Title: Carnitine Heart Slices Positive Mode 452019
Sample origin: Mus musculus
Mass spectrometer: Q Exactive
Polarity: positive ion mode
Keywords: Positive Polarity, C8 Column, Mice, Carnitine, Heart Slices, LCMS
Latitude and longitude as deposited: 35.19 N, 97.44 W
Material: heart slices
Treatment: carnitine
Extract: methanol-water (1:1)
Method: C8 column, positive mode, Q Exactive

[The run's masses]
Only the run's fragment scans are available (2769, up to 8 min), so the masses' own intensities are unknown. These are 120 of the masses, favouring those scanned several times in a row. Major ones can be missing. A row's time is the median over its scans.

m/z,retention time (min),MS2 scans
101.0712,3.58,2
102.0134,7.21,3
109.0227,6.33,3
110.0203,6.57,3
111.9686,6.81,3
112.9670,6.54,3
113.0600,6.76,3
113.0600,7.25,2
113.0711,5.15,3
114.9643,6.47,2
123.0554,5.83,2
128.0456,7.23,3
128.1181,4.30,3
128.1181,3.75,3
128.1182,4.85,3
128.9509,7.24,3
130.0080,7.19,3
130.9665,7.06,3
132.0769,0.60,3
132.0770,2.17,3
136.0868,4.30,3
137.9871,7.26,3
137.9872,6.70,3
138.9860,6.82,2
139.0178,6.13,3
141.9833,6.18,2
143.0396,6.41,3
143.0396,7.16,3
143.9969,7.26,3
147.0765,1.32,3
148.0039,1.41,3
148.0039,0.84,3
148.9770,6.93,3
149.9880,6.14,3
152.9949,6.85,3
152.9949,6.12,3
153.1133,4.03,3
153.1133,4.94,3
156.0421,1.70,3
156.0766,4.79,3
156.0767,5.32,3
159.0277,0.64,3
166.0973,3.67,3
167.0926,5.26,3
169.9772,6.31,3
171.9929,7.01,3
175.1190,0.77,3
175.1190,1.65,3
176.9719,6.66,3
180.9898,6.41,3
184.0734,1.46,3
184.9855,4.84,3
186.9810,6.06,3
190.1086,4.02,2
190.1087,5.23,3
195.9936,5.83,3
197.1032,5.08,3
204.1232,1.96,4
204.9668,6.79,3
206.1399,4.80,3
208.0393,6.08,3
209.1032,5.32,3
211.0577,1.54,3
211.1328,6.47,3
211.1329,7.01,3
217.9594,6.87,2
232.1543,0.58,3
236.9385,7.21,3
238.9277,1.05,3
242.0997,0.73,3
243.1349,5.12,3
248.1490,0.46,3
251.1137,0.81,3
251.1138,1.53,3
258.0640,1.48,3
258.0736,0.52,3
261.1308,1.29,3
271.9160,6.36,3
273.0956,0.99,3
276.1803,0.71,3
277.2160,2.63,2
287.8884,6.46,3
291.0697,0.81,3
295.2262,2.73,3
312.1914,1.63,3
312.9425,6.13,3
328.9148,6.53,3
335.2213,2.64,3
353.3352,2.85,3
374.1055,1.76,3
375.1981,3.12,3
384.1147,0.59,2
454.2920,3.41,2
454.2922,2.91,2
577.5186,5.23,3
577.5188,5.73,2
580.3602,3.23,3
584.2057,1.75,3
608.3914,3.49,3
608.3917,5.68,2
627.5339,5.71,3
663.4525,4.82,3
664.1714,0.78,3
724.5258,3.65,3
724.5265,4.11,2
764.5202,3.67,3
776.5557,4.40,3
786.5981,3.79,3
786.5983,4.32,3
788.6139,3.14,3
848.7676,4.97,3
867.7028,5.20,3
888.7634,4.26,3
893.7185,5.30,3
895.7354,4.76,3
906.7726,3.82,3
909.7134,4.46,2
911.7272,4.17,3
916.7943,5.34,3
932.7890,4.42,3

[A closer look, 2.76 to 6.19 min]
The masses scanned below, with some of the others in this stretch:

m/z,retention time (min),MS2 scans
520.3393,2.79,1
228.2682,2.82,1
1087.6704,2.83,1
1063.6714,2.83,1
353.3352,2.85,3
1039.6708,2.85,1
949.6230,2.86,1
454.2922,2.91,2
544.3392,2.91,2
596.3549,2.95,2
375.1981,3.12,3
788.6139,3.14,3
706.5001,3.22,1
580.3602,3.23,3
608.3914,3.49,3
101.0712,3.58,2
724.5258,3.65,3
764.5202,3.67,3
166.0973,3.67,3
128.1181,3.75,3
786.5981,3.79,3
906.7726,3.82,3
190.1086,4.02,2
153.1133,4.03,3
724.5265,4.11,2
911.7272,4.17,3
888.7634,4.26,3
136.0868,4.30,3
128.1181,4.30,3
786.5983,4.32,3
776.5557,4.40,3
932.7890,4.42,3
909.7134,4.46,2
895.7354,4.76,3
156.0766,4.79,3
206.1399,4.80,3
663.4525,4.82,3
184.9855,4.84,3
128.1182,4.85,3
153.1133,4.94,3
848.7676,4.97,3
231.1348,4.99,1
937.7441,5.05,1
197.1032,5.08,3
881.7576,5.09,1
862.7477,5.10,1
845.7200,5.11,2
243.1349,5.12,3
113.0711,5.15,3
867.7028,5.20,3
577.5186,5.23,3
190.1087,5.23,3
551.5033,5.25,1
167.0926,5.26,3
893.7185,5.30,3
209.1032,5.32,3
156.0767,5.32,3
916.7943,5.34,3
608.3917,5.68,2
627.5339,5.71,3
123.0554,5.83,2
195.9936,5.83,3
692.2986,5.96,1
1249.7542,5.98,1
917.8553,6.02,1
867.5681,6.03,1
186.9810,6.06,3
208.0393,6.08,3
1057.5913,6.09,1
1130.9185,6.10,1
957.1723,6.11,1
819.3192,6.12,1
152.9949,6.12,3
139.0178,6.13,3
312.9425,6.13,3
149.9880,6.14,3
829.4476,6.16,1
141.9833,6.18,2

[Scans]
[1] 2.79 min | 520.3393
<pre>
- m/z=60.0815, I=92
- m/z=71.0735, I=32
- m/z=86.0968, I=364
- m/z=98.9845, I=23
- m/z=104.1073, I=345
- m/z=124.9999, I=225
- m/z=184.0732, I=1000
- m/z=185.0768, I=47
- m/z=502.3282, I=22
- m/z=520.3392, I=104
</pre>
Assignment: Fragments are those of a lysophosphatidylcholine. Mass fits LPC 18:2, C26H50NO7P, as [M+H]+. Double-bond position and branching are not determined.
Peaks: 60.0815 C3H10N+ | 86.0968 C5H12N+ | 104.1073 C5H14NO+ | 124.9999 C2H6O4P+ | 184.0732 C5H15NO4P+ | 520.3392 C26H51NO7P+ precursor

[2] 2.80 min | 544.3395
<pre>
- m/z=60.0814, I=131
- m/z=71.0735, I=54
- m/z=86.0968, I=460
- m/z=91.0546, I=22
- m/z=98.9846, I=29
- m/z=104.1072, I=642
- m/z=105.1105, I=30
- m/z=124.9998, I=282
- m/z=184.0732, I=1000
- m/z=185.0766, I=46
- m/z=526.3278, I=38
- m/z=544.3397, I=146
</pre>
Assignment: Lipid: LPC 20:4 (C28H50NO7P, [M+H]+).
Peaks: 60.0814 C3H10N+ | 86.0968 C5H12N+ | 104.1072 C5H14NO+ | 124.9998 C2H6O4P+ | 184.0732 C5H15NO4P+ | 544.3397 C28H51NO7P+ precursor

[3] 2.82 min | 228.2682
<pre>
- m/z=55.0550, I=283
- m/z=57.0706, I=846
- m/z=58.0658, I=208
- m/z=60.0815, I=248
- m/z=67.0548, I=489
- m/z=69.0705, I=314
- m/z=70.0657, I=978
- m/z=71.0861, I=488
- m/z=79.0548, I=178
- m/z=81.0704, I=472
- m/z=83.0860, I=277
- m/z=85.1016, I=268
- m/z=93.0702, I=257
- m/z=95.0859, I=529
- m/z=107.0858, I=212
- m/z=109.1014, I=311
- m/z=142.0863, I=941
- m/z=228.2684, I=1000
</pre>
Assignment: Ion formula C15H34N+; adduct and structure open.

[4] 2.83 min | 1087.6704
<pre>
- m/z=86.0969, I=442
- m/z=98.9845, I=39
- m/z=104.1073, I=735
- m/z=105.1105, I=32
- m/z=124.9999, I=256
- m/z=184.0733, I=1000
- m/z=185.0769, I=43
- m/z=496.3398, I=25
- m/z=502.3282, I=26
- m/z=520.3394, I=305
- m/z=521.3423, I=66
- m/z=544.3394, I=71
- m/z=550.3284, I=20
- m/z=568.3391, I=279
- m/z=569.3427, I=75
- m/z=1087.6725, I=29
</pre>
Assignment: Elutes with scan 2, and the two masses fit one molecule, C28H50NO7P, as [M+H]+ there and [2M+H]+ here. That would make the ion C56H101N2O14P2+.
Peaks: 86.0969 C5H12N+ | 104.1073 C5H14NO+ | 124.9999 C2H6O4P+ | 184.0733 C5H15NO4P+ | 1087.6725 C56H101N2O14P2+ precursor

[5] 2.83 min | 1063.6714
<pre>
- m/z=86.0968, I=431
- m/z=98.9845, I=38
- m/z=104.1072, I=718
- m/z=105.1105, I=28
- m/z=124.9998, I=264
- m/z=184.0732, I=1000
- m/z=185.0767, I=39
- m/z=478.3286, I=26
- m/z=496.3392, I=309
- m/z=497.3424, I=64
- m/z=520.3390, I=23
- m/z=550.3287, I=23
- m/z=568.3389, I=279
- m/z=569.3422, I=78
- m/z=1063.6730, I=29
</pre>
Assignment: Tentative composition C54H101N2O14P2+. Estimated probability 0.51.
Peaks: 86.0968 C5H12N+ | 104.1072 C5H14NO+ | 124.9998 C2H6O4P+ | 184.0732 C5H15NO4P+ | 1063.6730 C54H101N2O14P2+ precursor

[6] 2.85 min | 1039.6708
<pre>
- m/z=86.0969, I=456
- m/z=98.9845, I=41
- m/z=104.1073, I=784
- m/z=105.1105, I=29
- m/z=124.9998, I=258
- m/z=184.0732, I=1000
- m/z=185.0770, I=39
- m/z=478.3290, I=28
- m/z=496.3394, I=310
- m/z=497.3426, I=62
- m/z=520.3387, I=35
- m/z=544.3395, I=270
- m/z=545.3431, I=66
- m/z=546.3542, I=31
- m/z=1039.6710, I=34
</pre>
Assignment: Elutes with scan 1, and together they fit one molecule, C26H50NO7P, as [M+H]+ there and [2M+H]+ here. The ion is then C52H101N2O14P2+.
Peaks: 86.0969 C5H12N+ | 98.9845 H4O4P+ | 104.1073 C5H14NO+ | 124.9998 C2H6O4P+ | 184.0732 C5H15NO4P+ | 1039.6710 C52H101N2O14P2+ precursor

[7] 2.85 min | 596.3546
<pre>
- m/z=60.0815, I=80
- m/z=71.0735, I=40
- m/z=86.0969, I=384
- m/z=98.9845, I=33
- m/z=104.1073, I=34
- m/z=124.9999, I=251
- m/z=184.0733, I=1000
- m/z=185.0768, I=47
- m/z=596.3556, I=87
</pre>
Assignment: Probably PC 20:1;O2, C28H54NO10P, as [M+H]+. Estimated probability 0.78.
Peaks: 60.0815 C3H10N+ | 86.0969 C5H12N+ | 124.9999 C2H6O4P+ | 184.0733 C5H15NO4P+ | 596.3556 C28H55NO10P+ precursor

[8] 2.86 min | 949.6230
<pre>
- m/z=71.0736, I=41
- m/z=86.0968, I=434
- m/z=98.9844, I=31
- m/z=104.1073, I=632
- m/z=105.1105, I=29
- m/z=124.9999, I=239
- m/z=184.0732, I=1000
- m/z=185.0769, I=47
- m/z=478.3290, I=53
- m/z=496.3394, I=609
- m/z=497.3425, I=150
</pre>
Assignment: By mass alone: 104.1073 C5H14NO+, 86.0968 C5H12N+. Often a marker: 104.1073 (choline); isomers are possible.

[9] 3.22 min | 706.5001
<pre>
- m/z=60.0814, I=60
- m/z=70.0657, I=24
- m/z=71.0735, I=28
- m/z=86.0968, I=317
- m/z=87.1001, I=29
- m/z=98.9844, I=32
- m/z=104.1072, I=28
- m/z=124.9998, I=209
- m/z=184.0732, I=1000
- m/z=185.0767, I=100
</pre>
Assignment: By mass alone: 86.0968 C5H12N+, 60.0814 C3H10N+.

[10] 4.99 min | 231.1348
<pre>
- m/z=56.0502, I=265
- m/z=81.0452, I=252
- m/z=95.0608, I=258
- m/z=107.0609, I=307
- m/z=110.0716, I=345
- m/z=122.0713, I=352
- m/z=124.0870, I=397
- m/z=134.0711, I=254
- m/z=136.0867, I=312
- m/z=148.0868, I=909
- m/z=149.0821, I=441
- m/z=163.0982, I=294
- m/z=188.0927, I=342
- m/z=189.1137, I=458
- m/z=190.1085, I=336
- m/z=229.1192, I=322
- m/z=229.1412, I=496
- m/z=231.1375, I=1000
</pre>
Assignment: Tentative composition C11H15N6+. Another ion of the same compound would help confirm this. Estimated probability 0.89.
Peaks: 56.0502 C3H6N+ (loss of C8H9N5) | 81.0452 C4H5N2+ (loss of C7H10N4) | 95.0608 C5H7N2+ (loss of C6H8N4) | 107.0609 C6H7N2+ (loss of C5H8N4) | 110.0716 C5H8N3+ (loss of C6H7N3) | 122.0713 C6H8N3+ (loss of C5H7N3) | 124.0870 C6H10N3+ (loss of C5H5N3) | 134.0711 C7H8N3+ (loss of C4H7N3) | 136.0867 C7H10N3+ (loss of C4H5N3) | 148.0868 C8H10N3+ (loss of C3H5N3) | 149.0821 C7H9N4+ (loss of C4H6N2) | 163.0982 C8H11N4+ (loss of C3H4N2) | 188.0927 C9H10N5+ (loss of C2H5N) | 189.1137 C10H13N4+ (loss of CH2N2) | 190.1085 C9H12N5+ (loss of C2H3N) | 231.1375 C11H15N6+ precursor

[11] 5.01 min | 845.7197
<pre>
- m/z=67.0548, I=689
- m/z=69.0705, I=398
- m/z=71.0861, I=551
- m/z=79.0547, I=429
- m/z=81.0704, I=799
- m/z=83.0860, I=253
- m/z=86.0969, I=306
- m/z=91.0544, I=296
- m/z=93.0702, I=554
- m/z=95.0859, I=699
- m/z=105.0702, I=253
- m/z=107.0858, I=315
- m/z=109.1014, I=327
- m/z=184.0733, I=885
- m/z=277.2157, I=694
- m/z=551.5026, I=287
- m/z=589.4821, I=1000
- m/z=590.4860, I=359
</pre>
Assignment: By mass alone: 109.1014 C8H13+, 107.0858 C8H11+, 105.0702 C8H9+, 95.0859 C7H11+, 93.0702 C7H9+, 91.0544 C7H7+, 86.0969 C5H12N+, 83.0860 C6H11+, 81.0704 C6H9+, 79.0547 C6H7+, 71.0861 C5H11+, 69.0705 C5H9+, 67.0548 C5H7+. Often a marker: 91.0544 (benzyl or tropylium); isomers are possible.

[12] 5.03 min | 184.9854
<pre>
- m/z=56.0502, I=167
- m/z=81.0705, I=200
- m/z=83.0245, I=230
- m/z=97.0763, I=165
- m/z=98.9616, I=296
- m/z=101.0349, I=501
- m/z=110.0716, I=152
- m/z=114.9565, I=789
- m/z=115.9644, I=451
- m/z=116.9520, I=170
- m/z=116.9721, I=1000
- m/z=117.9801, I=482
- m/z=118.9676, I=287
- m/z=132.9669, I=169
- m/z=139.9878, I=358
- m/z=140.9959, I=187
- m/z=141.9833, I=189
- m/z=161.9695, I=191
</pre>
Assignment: Likely inorganic or metal-containing ion. This scan alone may not settle the call. Estimated probability 0.78.

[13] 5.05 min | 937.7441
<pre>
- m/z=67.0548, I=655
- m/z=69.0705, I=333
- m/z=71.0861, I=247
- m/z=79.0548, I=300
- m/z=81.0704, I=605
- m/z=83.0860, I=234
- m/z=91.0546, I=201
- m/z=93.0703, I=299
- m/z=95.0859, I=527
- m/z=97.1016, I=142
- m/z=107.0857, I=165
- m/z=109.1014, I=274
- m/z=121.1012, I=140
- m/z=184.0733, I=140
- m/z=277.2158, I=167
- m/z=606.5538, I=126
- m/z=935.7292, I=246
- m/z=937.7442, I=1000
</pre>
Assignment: Tentative composition C57H102NaO8+.
Peaks: 67.0548 C5H7+ | 69.0705 C5H9+ | 71.0861 C5H11+ | 79.0548 C6H7+ | 81.0704 C6H9+ | 83.0860 C6H11+ | 91.0546 C7H7+ | 93.0703 C7H9+ | 95.0859 C7H11+ | 97.1016 C7H13+ | 107.0857 C8H11+ | 109.1014 C8H13+ | 121.1012 C9H13+ | 277.2158 C18H29O2+ | 937.7442 C57H102NaO8+ precursor

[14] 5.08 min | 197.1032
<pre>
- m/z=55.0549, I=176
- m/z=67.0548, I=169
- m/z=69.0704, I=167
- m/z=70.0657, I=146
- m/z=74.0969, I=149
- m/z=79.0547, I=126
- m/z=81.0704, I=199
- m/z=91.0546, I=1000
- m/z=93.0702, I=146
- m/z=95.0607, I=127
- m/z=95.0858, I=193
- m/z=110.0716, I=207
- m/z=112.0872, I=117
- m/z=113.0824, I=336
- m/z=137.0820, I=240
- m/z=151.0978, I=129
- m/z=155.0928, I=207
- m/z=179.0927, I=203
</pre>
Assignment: Likely formula C8H12N4O2 ([M+H]+, ion C8H13N4O2+). This scan alone may not settle the call. Estimated probability 0.83.
Peaks: 55.0549 C4H7+ (loss of C4H6N4O2) | 67.0548 C5H7+ (loss of C3H6N4O2) | 69.0704 C5H9+ (loss of C3H4N4O2) | 70.0657 C4H8N+ (loss of C4H5N3O2) | 79.0547 C6H7+ (loss of C2H6N4O2) | 81.0704 C6H9+ (loss of C2H4N4O2) | 95.0607 C5H7N2+ (loss of C3H6N2O2) | 110.0716 C5H8N3+ (loss of C3H5NO2) | 112.0872 C5H10N3+ (loss of C3H3NO2) | 113.0824 C4H9N4+ (loss of C4H4O2) | 137.0820 C6H9N4+ (loss of C2H4O2) | 151.0978 C7H11N4+ (loss of CH2O2) | 155.0928 C6H11N4O+ (loss of C2H2O) | 179.0927 C8H11N4O+ (loss of H2O)

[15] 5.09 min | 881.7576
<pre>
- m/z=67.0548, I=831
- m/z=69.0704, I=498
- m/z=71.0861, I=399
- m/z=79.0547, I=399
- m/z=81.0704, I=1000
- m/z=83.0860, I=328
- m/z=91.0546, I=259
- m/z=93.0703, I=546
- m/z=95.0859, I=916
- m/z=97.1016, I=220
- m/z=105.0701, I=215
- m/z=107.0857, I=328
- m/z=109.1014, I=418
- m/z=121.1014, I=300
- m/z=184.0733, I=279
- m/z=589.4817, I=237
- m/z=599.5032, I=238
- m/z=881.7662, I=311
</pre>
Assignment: By mass alone: 121.1014 C9H13+, 109.1014 C8H13+, 107.0857 C8H11+, 105.0701 C8H9+, 97.1016 C7H13+, 95.0859 C7H11+, 93.0703 C7H9+, 91.0546 C7H7+, 83.0860 C6H11+, 81.0704 C6H9+, 79.0547 C6H7+, 71.0861 C5H11+, 69.0704 C5H9+, 67.0548 C5H7+. Often a marker: 91.0546 (benzyl or tropylium); isomers are possible.

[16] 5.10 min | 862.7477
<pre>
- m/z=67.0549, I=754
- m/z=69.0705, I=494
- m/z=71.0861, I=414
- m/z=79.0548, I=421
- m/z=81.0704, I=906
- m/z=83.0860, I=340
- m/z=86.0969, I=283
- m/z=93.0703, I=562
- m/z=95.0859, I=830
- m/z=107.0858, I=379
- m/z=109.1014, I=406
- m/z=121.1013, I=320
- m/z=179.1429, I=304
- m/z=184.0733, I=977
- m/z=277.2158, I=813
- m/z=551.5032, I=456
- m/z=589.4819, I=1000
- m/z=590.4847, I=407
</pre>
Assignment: By mass alone: 121.1013 C9H13+, 109.1014 C8H13+, 107.0858 C8H11+, 95.0859 C7H11+, 93.0703 C7H9+, 86.0969 C5H12N+, 83.0860 C6H11+, 81.0704 C6H9+, 79.0548 C6H7+, 71.0861 C5H11+, 69.0705 C5H9+, 67.0549 C5H7+.

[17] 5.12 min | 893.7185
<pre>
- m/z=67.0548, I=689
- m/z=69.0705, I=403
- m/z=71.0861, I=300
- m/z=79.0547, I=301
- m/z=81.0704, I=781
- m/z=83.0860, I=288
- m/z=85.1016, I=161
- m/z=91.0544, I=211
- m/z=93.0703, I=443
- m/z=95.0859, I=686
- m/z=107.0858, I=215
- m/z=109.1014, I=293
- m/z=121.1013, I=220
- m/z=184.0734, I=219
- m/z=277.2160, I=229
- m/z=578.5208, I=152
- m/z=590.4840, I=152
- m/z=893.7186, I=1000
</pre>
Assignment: By mass alone: 121.1013 C9H13+, 109.1014 C8H13+, 107.0858 C8H11+, 95.0859 C7H11+, 93.0703 C7H9+, 91.0544 C7H7+, 85.1016 C6H13+, 83.0860 C6H11+, 81.0704 C6H9+, 79.0547 C6H7+, 71.0861 C5H11+, 69.0705 C5H9+, 67.0548 C5H7+. Often a marker: 91.0544 (benzyl or tropylium); isomers are possible.

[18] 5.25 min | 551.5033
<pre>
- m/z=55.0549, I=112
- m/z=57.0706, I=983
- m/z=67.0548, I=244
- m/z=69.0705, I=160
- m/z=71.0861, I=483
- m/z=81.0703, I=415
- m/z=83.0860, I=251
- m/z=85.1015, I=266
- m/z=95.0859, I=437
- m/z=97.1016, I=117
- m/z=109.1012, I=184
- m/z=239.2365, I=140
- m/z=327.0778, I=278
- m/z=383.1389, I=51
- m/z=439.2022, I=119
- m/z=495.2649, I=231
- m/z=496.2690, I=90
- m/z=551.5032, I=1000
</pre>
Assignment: Tentative composition C35H67O4+.
Peaks: 55.0549 C4H7+ | 57.0706 C4H9+ | 67.0548 C5H7+ | 69.0705 C5H9+ | 71.0861 C5H11+ | 81.0703 C6H9+ | 83.0860 C6H11+ | 85.1015 C6H13+ | 95.0859 C7H11+ | 97.1016 C7H13+ | 109.1012 C8H13+ | 239.2365 C16H31O+ | 551.5032 C35H67O4+ precursor

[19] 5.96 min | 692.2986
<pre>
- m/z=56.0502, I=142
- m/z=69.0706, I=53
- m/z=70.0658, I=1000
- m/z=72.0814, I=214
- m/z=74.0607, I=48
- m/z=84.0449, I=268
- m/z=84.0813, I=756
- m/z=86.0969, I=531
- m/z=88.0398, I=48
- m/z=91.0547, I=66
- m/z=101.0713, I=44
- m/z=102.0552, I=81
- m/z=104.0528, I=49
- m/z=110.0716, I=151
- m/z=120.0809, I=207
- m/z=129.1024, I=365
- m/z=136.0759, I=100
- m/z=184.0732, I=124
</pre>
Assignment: By mass alone: 136.0759 C8H10NO+, 129.1024 C6H13N2O+, 120.0809 C8H10N+, 110.0716 C5H8N3+, 102.0552 C4H8NO2+, 91.0547 C7H7+, 86.0969 C5H12N+, 84.0813 C5H10N+, 84.0449 C4H6NO+, 72.0814 C4H10N+, 70.0658 C4H8N+, 69.0706 C5H9+, 56.0502 C3H6N+. Often a marker: 120.0809 (phenylalanine immonium), 110.0716 (histidine immonium), 84.0813 (lysine or pipecolate immonium); isomers are possible. Ranked ion formulas (unconfirmed): C37H46N3O8S+, score 0.08.

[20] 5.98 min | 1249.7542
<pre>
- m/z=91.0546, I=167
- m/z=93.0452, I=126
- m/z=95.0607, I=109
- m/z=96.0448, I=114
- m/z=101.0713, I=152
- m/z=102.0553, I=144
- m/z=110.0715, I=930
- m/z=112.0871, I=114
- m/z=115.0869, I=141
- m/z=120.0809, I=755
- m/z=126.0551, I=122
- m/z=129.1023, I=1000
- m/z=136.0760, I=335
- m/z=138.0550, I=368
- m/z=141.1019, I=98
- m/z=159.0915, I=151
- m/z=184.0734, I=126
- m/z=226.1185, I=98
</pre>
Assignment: By mass alone: 159.0915 C10H11N2+, 136.0760 C8H10NO+, 129.1023 C6H13N2O+, 126.0551 C6H8NO2+, 120.0809 C8H10N+, 115.0869 C5H11N2O+, 112.0871 C5H10N3+, 110.0715 C5H8N3+, 102.0553 C4H8NO2+, 101.0713 C4H9N2O+, 96.0448 C5H6NO+, 95.0607 C5H7N2+, 93.0452 C5H5N2+, 91.0546 C7H7+. Often a marker: 159.0915 (tryptophan immonium), 136.0760 (tyrosine immonium), 120.0809 (phenylalanine immonium); isomers are possible.

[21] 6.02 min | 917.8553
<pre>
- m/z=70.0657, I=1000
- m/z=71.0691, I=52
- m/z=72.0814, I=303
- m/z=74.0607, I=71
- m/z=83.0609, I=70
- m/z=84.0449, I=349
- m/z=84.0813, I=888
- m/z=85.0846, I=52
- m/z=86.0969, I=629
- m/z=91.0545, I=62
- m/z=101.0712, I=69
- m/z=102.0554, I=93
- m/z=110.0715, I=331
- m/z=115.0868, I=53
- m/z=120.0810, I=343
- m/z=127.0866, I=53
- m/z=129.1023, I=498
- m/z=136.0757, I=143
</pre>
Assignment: By mass alone: 129.1023 C6H13N2O+, 120.0810 C8H10N+, 115.0868 C5H11N2O+, 110.0715 C5H8N3+, 102.0554 C4H8NO2+, 101.0712 C4H9N2O+, 91.0545 C7H7+, 86.0969 C5H12N+, 84.0813 C5H10N+, 84.0449 C4H6NO+, 83.0609 C4H7N2+, 74.0607 C3H8NO+, 72.0814 C4H10N+, 70.0657 C4H8N+. Often a marker: 120.0810 (phenylalanine immonium), 110.0715 (histidine immonium), 84.0813 (lysine or pipecolate immonium); isomers are possible.

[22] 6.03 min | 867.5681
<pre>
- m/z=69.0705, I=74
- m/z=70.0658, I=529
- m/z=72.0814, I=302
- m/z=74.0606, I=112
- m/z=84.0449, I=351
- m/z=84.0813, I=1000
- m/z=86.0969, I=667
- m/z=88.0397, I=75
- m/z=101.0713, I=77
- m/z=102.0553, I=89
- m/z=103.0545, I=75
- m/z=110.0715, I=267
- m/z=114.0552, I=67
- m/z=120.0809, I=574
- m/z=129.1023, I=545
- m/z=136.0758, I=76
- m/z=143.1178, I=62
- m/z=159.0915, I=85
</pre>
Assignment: By mass alone: 159.0915 C10H11N2+, 136.0758 C8H10NO+, 129.1023 C6H13N2O+, 120.0809 C8H10N+, 114.0552 C5H8NO2+, 110.0715 C5H8N3+, 103.0545 C8H7+, 102.0553 C4H8NO2+, 101.0713 C4H9N2O+, 88.0397 C3H6NO2+, 86.0969 C5H12N+, 84.0813 C5H10N+, 84.0449 C4H6NO+, 74.0606 C3H8NO+, 72.0814 C4H10N+, 70.0658 C4H8N+, 69.0705 C5H9+. Often a marker: 120.0809 (phenylalanine immonium), 110.0715 (histidine immonium), 86.0969 (leucine or isoleucine immonium); isomers are possible.

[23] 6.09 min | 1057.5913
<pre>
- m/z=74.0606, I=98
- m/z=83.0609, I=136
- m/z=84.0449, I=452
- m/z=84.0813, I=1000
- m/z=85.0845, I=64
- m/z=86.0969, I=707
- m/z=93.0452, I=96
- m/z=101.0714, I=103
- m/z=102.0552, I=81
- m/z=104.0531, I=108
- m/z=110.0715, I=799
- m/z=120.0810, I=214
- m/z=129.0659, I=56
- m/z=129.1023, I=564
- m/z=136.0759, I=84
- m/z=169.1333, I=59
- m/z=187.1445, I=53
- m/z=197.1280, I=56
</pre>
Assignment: By mass alone: 136.0759 C8H10NO+, 129.1023 C6H13N2O+, 129.0659 C5H9N2O2+, 120.0810 C8H10N+, 110.0715 C5H8N3+, 102.0552 C4H8NO2+, 101.0714 C4H9N2O+, 93.0452 C5H5N2+, 86.0969 C5H12N+, 84.0813 C5H10N+, 84.0449 C4H6NO+, 83.0609 C4H7N2+, 74.0606 C3H8NO+. Often a marker: 120.0810 (phenylalanine immonium), 110.0715 (histidine immonium), 86.0969 (leucine or isoleucine immonium); isomers are possible.

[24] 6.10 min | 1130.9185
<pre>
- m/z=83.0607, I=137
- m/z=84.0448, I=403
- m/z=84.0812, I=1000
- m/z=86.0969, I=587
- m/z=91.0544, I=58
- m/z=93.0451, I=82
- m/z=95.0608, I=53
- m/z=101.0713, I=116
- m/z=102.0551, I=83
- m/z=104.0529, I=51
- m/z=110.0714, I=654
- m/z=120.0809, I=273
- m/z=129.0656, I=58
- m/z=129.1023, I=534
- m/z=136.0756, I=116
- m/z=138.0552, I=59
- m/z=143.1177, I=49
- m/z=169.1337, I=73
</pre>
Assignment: By mass alone: 138.0552 C7H8NO2+, 129.0656 C5H9N2O2+, 120.0809 C8H10N+, 110.0714 C5H8N3+, 102.0551 C4H8NO2+, 101.0713 C4H9N2O+, 95.0608 C5H7N2+, 93.0451 C5H5N2+, 91.0544 C7H7+, 86.0969 C5H12N+, 84.0812 C5H10N+, 84.0448 C4H6NO+, 83.0607 C4H7N2+. Often a marker: 120.0809 (phenylalanine immonium), 110.0714 (histidine immonium), 84.0812 (lysine or pipecolate immonium); isomers are possible.

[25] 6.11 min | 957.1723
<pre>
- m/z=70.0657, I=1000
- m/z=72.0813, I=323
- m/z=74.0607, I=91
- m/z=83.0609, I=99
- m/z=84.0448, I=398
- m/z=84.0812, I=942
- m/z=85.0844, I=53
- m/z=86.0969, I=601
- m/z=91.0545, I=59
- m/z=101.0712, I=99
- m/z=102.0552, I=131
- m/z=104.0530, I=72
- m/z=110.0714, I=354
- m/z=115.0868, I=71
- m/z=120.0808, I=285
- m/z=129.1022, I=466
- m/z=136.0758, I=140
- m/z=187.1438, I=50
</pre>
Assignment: By mass alone: 136.0758 C8H10NO+, 120.0808 C8H10N+, 115.0868 C5H11N2O+, 110.0714 C5H8N3+, 102.0552 C4H8NO2+, 101.0712 C4H9N2O+, 91.0545 C7H7+, 86.0969 C5H12N+, 84.0812 C5H10N+, 84.0448 C4H6NO+, 83.0609 C4H7N2+, 74.0607 C3H8NO+, 72.0813 C4H10N+, 70.0657 C4H8N+. Often a marker: 120.0808 (phenylalanine immonium), 110.0714 (histidine immonium), 86.0969 (leucine or isoleucine immonium); isomers are possible.

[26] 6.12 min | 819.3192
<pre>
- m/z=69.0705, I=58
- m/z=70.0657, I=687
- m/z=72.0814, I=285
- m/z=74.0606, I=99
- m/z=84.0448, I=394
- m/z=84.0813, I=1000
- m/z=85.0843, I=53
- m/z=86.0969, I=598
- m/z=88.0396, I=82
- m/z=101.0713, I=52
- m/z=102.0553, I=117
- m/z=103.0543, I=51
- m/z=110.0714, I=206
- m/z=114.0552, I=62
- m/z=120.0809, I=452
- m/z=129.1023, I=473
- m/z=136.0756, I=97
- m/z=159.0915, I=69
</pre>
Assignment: By mass alone: 159.0915 C10H11N2+, 120.0809 C8H10N+, 114.0552 C5H8NO2+, 110.0714 C5H8N3+, 103.0543 C8H7+, 102.0553 C4H8NO2+, 101.0713 C4H9N2O+, 88.0396 C3H6NO2+, 86.0969 C5H12N+, 84.0813 C5H10N+, 84.0448 C4H6NO+, 74.0606 C3H8NO+, 72.0814 C4H10N+, 70.0657 C4H8N+, 69.0705 C5H9+. Often a marker: 120.0809 (phenylalanine immonium), 110.0714 (histidine immonium), 84.0813 (lysine or pipecolate immonium); isomers are possible.

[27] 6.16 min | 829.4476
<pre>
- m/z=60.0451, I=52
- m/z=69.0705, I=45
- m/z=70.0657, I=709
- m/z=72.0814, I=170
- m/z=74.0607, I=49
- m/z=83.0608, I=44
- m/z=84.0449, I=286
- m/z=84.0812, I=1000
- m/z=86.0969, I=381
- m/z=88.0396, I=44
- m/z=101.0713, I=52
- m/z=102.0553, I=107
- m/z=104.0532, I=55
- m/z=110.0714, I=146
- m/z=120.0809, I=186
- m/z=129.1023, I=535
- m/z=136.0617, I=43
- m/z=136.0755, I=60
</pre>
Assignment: By mass alone: 129.1023 C6H13N2O+, 120.0809 C8H10N+, 110.0714 C5H8N3+, 102.0553 C4H8NO2+, 101.0713 C4H9N2O+, 86.0969 C5H12N+, 84.0812 C5H10N+, 84.0449 C4H6NO+, 72.0814 C4H10N+, 70.0657 C4H8N+, 60.0451 C2H6NO+. Often a marker: 120.0809 (phenylalanine immonium), 84.0812 (lysine or pipecolate immonium), 84.0449 (glutamate or glutamine fragment); isomers are possible.

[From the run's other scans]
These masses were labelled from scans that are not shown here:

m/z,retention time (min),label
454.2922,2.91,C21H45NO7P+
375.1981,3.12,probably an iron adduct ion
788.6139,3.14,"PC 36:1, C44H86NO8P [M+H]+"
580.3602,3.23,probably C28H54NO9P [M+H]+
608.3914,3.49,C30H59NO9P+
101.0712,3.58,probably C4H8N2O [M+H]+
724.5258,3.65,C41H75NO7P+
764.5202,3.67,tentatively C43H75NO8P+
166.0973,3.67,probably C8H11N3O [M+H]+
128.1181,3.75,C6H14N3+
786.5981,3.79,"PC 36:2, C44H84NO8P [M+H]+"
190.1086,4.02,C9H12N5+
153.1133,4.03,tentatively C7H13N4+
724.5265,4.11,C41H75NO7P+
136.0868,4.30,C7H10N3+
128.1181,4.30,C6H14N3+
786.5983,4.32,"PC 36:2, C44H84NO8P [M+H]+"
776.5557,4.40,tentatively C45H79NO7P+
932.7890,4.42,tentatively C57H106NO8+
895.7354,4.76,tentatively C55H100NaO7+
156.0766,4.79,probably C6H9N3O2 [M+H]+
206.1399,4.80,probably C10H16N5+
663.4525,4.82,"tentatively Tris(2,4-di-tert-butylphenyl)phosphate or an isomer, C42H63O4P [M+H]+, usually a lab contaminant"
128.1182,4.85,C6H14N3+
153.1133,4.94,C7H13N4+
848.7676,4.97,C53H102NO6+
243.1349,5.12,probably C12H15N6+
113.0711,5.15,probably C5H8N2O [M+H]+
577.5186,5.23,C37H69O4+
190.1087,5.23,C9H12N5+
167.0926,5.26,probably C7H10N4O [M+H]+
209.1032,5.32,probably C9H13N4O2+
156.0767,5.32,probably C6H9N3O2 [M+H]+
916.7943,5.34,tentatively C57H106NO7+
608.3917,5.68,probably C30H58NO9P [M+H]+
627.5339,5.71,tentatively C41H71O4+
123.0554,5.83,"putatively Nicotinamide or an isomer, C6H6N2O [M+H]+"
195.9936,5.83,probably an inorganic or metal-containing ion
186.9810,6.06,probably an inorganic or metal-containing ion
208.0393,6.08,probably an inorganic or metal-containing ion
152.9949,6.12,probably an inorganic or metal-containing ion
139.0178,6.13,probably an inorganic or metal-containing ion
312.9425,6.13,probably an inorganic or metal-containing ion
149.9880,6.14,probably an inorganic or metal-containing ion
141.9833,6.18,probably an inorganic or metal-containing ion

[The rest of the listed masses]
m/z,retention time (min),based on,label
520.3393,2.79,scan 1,"LPC 18:2, C26H50NO7P [M+H]+"
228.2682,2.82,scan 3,probably C15H34N+
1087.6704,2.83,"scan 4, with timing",probably [2M+H]+ of the molecule that gives 544.3392 (LPC 20:4)
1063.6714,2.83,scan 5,tentatively C54H101N2O14P2+
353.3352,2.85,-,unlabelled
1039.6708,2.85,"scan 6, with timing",probably [2M+H]+ of the molecule that gives 520.3393 (LPC 18:2)
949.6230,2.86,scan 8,unlabelled
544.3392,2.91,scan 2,"LPC 20:4, C28H50NO7P [M+H]+"
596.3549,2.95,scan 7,"likely PC 20:1;O2, C28H54NO10P [M+H]+"
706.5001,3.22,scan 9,unlabelled
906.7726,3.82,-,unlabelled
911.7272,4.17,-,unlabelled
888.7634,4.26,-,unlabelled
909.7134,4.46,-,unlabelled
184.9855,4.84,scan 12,probably an inorganic or metal-containing ion
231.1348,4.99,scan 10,tentatively C11H15N6+
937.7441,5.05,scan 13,tentatively C57H102NaO8+
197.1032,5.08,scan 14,probably C8H12N4O2 [M+H]+
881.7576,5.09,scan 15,unlabelled
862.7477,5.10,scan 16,unlabelled
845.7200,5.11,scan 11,unlabelled
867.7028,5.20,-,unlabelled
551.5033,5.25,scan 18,tentatively C35H67O4+
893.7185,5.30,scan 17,unlabelled
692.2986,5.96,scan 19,unlabelled
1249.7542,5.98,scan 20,unlabelled
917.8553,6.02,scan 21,unlabelled
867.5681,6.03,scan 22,unlabelled
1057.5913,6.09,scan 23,unlabelled
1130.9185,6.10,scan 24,unlabelled
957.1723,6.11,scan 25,unlabelled
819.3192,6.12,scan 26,unlabelled
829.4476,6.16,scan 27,unlabelled

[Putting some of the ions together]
- At 2.79 min, 2 masses probably come from one molecule, LPC 18:2 (C26H50NO7P): 520.3393 [M+H]+ and 1039.6708 [2M+H]+.
- At 2.91 min, 2 masses probably come from one molecule, LPC 20:4 (C28H50NO7P): 544.3392 [M+H]+ and 1087.6704 [2M+H]+.